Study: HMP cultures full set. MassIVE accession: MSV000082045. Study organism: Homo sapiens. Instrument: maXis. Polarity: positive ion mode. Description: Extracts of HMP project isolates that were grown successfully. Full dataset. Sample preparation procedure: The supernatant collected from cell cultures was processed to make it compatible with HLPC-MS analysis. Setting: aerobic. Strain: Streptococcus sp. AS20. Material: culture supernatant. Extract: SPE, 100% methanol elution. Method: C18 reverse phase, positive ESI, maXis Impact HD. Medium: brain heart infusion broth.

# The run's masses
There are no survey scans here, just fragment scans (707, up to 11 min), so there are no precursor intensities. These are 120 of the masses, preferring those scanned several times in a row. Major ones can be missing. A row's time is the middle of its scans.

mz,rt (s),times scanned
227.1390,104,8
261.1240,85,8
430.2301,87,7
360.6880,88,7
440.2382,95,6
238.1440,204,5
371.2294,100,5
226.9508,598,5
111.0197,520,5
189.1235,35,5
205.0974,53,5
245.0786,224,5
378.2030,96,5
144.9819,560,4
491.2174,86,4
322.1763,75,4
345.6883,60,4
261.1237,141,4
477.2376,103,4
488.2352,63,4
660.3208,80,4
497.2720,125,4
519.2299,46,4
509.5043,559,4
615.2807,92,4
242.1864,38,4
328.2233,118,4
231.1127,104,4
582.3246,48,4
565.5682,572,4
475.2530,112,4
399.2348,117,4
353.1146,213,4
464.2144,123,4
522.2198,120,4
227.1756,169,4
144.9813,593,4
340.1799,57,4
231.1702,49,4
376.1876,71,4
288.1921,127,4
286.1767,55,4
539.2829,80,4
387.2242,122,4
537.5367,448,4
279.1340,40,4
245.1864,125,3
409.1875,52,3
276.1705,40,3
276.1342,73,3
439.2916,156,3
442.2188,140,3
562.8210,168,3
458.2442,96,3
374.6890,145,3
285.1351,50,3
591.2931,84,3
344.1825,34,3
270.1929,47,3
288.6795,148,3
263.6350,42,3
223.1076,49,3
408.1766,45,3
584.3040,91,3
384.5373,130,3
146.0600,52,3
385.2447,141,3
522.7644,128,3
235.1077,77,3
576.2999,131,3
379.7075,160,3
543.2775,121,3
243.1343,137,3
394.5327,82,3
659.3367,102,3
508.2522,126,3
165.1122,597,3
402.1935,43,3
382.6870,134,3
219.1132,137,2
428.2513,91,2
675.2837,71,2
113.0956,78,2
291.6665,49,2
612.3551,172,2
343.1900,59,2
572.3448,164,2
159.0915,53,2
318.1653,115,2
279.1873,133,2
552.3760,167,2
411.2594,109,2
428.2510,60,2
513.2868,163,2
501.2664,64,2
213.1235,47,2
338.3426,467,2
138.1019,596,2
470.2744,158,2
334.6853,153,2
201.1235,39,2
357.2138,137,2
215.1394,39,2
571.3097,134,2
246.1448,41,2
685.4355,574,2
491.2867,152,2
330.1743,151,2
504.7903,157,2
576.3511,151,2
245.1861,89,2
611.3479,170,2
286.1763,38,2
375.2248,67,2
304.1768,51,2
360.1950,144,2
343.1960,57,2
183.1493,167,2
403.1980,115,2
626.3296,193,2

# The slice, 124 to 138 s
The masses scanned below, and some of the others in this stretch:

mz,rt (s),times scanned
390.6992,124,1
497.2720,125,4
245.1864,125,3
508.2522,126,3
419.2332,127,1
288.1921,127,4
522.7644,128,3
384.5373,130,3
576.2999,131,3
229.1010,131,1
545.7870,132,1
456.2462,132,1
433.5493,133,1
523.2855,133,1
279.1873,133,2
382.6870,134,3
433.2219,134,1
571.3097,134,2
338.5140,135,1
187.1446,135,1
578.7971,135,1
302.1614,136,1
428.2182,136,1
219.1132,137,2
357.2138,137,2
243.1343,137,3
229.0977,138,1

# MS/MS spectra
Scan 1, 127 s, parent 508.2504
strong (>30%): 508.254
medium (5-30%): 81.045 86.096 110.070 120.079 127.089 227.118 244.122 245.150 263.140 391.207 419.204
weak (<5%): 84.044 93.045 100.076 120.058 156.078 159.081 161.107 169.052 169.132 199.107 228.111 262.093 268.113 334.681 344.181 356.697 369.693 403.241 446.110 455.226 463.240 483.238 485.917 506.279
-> Likely formula C22H33N7O7 ([M+H]+, ion C22H34N7O7+). This scan alone may not settle the call. (p = 0.90).
Peak formulas, by exact mass:
- 81.045 C4H5N2+
- 84.044 C4H6NO+
- 86.096 C5H12N+
- 93.045 C5H5N2+
- 100.076 C5H10NO+
- 110.070 C5H8N3+
- 159.081 C11H11O+
- 161.107 C10H13N2+
- 169.052 C11H7NO+•
- 199.107 C9H15N2O3+
- 227.118 C14H15N2O+
- 263.140 C14H19N2O3+
- 391.207 C18H27N6O4+
- 419.204 C19H27N6O5+ (loss of C3H7NO2)
- 508.254 C22H34N7O7+ precursor
Structure candidates for C22H33N7O7 [M+H]+, most likely first:
- CCC(C)C(NC(=O)CNC(=O)C1CCC(=O)N1)C(=O)NC(Cc1cnc[nH]1)C(=O)NC(C)C(=O)O (in silico) (17%)
- other (83%)

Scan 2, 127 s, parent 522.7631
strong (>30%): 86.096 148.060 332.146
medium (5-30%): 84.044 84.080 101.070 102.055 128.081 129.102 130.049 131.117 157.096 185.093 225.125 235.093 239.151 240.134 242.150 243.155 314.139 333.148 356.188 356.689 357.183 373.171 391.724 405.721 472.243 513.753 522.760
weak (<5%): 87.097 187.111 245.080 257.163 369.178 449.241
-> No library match. Formula: undetermined. Fragments with one fitting formula: 130.049 C5H8NO3+, 102.055 C4H8NO2+, 101.070 C4H9N2O+, 86.096 C5H12N+, 84.080 C5H10N+, 84.044 C4H6NO+. Often a marker: 86.096 (leucine or isoleucine immonium), 84.080 (lysine or pipecolate immonium); isomers are possible.

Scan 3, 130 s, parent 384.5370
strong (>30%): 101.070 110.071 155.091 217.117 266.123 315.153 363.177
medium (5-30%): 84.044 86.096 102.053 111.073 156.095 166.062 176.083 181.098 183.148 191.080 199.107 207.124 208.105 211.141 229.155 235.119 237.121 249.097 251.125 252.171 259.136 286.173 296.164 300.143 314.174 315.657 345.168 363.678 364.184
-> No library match. Formula: undetermined. Fragments with one fitting formula: 101.070 C4H9N2O+, 86.096 C5H12N+, 84.044 C4H6NO+. Often a marker: 86.096 (leucine or isoleucine immonium), 84.044 (glutamate or glutamine fragment); isomers are possible.

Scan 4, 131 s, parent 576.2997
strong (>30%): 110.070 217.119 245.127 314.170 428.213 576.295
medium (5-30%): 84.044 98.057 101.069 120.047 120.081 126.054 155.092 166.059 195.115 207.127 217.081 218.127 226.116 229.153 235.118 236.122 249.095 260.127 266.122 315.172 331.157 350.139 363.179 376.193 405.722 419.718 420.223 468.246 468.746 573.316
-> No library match. Formula: undetermined. Fragments with one fitting formula: 120.081 C8H10N+, 84.044 C4H6NO+. Often a marker: 120.081 (phenylalanine immonium); isomers are possible.

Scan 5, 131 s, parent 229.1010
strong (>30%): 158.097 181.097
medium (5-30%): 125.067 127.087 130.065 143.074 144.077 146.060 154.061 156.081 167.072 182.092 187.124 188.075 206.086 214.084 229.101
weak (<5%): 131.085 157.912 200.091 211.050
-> Ion formula C10H17N2O2S+; adduct and structure open. This scan alone may not settle the call.

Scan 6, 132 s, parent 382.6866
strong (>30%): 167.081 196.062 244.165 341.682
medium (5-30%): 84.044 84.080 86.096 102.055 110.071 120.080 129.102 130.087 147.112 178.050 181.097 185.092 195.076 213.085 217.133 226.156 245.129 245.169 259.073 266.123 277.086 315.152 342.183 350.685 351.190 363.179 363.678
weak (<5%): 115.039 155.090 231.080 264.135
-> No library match. Formula: undetermined. Fragments with one fitting formula: 147.112 C6H15N2O2+, 102.055 C4H8NO2+, 86.096 C5H12N+, 84.080 C5H10N+, 84.044 C4H6NO+. Often a marker: 84.044 (glutamate or glutamine fragment); isomers are possible.

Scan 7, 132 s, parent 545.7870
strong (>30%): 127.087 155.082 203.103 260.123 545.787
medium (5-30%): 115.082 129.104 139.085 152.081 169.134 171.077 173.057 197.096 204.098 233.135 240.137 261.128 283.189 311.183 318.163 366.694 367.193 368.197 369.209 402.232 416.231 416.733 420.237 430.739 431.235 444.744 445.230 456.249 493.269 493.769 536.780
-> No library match. Formula: undetermined. Fragments with one fitting formula: 169.134 C9H17N2O+, 127.087 C6H11N2O+.

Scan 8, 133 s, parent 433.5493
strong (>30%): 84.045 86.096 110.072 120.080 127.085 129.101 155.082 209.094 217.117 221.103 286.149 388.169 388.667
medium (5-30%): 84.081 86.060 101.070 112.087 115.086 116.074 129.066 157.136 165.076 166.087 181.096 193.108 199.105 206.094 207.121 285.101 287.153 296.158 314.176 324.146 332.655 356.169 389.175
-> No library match. Formula: undetermined. Fragments with one fitting formula: 115.086 C5H11N2O+, 101.070 C4H9N2O+, 86.096 C5H12N+, 86.060 C4H8NO+, 84.081 C5H10N+. Often a marker: 86.096 (leucine or isoleucine immonium), 84.081 (lysine or pipecolate immonium); isomers are possible.

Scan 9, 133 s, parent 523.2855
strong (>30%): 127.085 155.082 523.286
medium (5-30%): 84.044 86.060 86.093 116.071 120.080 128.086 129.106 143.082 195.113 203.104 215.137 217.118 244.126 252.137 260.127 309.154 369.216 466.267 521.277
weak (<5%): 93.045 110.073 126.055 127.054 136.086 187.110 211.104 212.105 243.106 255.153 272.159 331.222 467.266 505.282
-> Likely formula C24H38N6O7 ([M+H]+, ion C24H39N6O7+). (p = 0.82).
Peak formulas, by exact mass:
- 84.044 C4H6NO+
- 86.060 C4H8NO+
- 93.045 C5H5N2+
- 116.071 C5H10NO2+
- 120.080 C8H10N+
- 126.055 C6H8NO2+
- 127.054 C10H7+
- 127.085 C6H11N2O+
- 136.086 C7H10N3+
- 143.082 C6H11N2O2+
- 155.082 C7H11N2O2+
- 195.113 C10H15N2O2+
- 203.104 C9H11N6+
- 215.137 C10H19N2O3+
- 243.106 C9H15N4O4+
- 244.126 C5H18N5O6+
- 252.137 C17H18NO+
- 260.127 C15H18NO3+
- 272.159 C12H22N3O4+
- 309.154 C14H21N4O4+
- 369.216 C22H29N2O3+
- 466.267 C22H36N5O6+ (loss of C2H3NO)
- 523.286 C24H39N6O7+ precursor
Structure candidates for C24H38N6O7 [M+H]+, most likely first:
- CC(C)C(NC(=O)C1CCCN1C(=O)CNC(=O)C1CCCN1C(=O)C1CCCN1C(=O)CN)C(=O)O (in silico) (14%)
- other (86%)

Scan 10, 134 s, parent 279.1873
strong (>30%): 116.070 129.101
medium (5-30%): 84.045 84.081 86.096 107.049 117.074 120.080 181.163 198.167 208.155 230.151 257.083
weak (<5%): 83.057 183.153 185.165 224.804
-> Best ion formula, uncertain: C19H23N2+. This scan alone may not settle the call. Much of the strong signal is not assigned to this ion.

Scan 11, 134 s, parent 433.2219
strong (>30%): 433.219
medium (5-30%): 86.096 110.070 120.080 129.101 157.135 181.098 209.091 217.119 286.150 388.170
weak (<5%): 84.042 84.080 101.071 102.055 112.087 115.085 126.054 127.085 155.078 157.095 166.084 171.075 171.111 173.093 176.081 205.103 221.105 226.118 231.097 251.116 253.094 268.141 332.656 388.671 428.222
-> Best ion formula, uncertain: C20H29N6O5+. (p = 0.58).
Peak formulas, by exact mass:
- 84.080 C5H10N+
- 86.096 C5H12N+
- 101.071 C4H9N2O+
- 102.055 C4H8NO2+
- 112.087 C5H10N3+
- 120.080 C8H10N+
- 126.054 C6H8NO2+
- 129.101 C6H13N2O+
- 171.111 C8H15N2O2+
- 173.093 C10H11N3+•
- 176.081 C9H10N3O+
- 209.091 C10H13N2O3+
- 221.105 C15H13N2+
- 226.118 C10H16N3O3+
- 286.150 C11H20N5O4+
- 433.219 C20H29N6O5+ precursor

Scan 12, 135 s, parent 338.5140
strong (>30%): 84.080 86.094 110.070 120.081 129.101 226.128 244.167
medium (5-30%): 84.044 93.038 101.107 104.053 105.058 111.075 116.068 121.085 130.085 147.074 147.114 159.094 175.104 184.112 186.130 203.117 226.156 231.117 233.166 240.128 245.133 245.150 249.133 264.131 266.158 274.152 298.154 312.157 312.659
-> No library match. Formula: undetermined. Fragments with one fitting formula: 120.081 C8H10N+, 101.107 C5H13N2+, 84.080 C5H10N+, 84.044 C4H6NO+. Often a marker: 120.081 (phenylalanine immonium), 84.080 (lysine or pipecolate immonium); isomers are possible.

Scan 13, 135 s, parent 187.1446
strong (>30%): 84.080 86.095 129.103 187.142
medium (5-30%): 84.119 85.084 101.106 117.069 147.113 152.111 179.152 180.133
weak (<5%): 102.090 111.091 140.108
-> Likely formula C9H18N2O2 ([M+H]+, ion C9H19N2O2+). (p = 0.80).
Peak formulas, by exact mass:
- 84.080 C5H10N+
- 86.095 C5H12N+
- 101.106 C5H13N2+ (loss of C4H6O2)
- 102.090 C5H12NO+ (loss of C4H7NO)
- 111.091 C6H11N2+ (loss of C3H8O2)
- 140.108 C8H14NO+ (loss of CH5NO)
- 147.113 C6H15N2O2+ (loss of C3H4)
- 187.142 C9H19N2O2+ precursor

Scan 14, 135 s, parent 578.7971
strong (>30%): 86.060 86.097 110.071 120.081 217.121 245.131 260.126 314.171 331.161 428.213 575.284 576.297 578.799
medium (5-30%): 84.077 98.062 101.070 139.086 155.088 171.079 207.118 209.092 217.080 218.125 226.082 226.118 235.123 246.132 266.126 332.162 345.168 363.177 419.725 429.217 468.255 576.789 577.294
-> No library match. Formula: undetermined. Fragments with one fitting formula: 120.081 C8H10N+, 101.070 C4H9N2O+, 86.097 C5H12N+, 86.060 C4H8NO+. Often a marker: 120.081 (phenylalanine immonium), 86.097 (leucine or isoleucine immonium); isomers are possible.

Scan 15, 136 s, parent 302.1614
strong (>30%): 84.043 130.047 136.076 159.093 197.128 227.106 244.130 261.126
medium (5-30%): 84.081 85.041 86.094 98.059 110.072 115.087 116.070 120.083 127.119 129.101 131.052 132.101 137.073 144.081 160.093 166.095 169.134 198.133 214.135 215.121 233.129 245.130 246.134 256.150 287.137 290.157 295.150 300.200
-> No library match. Candidate ion formulas, none certain: C15H20N5O2+ 0.14. Fragments with one fitting formula: 169.134 C9H17N2O+, 144.081 C10H10N+, 136.076 C8H10NO+, 116.070 C5H10NO2+, 115.087 C5H11N2O+, 84.081 C5H10N+. Often a marker: 136.076 (tyrosine immonium); isomers are possible.

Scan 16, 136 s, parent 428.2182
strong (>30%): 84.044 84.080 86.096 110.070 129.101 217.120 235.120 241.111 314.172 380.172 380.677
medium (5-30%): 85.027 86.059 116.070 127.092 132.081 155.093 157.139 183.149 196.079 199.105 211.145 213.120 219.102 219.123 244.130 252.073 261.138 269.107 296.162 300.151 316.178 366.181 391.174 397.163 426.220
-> Best ion formula, uncertain: C23H30N3O5+. (p = 0.58).
Peak formulas, by exact mass:
- 84.044 C4H6NO+
- 84.080 C5H10N+
- 86.059 C4H8NO+
- 86.096 C5H12N+
- 110.070 C5H8N3+
- 116.070 C5H10NO2+
- 129.101 C6H13N2O+
- 132.081 C9H10N+
- 183.149 C10H19N2O+
- 211.145 C11H19N2O2+
- 219.102 C13H15O3+
- 219.123 C10H19O5+
- 235.120 C13H17NO3+•
- 241.111 C15H15NO2+•
- 252.073 C11H12N2O5+•
- 261.138 C18H17N2+
- 316.178 C21H22N3+
- 366.181 C21H24N3O3+ (loss of C2H6O2)
- 380.172 C22H24N2O4+•

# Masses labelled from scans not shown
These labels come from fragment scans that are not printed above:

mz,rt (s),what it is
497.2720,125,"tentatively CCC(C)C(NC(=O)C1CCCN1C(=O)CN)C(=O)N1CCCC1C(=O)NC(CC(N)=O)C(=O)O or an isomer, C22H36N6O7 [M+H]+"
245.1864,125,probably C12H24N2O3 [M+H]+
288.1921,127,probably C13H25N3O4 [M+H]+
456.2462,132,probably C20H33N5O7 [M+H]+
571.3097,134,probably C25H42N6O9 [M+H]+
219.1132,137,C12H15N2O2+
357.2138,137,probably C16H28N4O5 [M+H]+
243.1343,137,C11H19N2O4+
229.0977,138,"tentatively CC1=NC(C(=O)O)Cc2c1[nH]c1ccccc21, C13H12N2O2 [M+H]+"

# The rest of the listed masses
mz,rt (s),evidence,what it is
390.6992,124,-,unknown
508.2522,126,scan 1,probably C22H33N7O7 [M+H]+
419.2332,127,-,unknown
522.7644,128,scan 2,unknown
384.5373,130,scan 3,unknown
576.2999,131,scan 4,unknown
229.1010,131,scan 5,probably C10H17N2O2S+
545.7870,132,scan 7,unknown
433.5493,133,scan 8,unknown
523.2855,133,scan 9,probably C24H38N6O7 [M+H]+
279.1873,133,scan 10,tentatively C19H23N2+ (the spectrum may be mixed)
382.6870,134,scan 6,unknown
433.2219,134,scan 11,tentatively C20H29N6O5+
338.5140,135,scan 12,unknown
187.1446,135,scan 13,probably C9H18N2O2 [M+H]+
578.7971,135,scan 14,unknown
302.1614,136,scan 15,unknown
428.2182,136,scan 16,tentatively C23H30N3O5+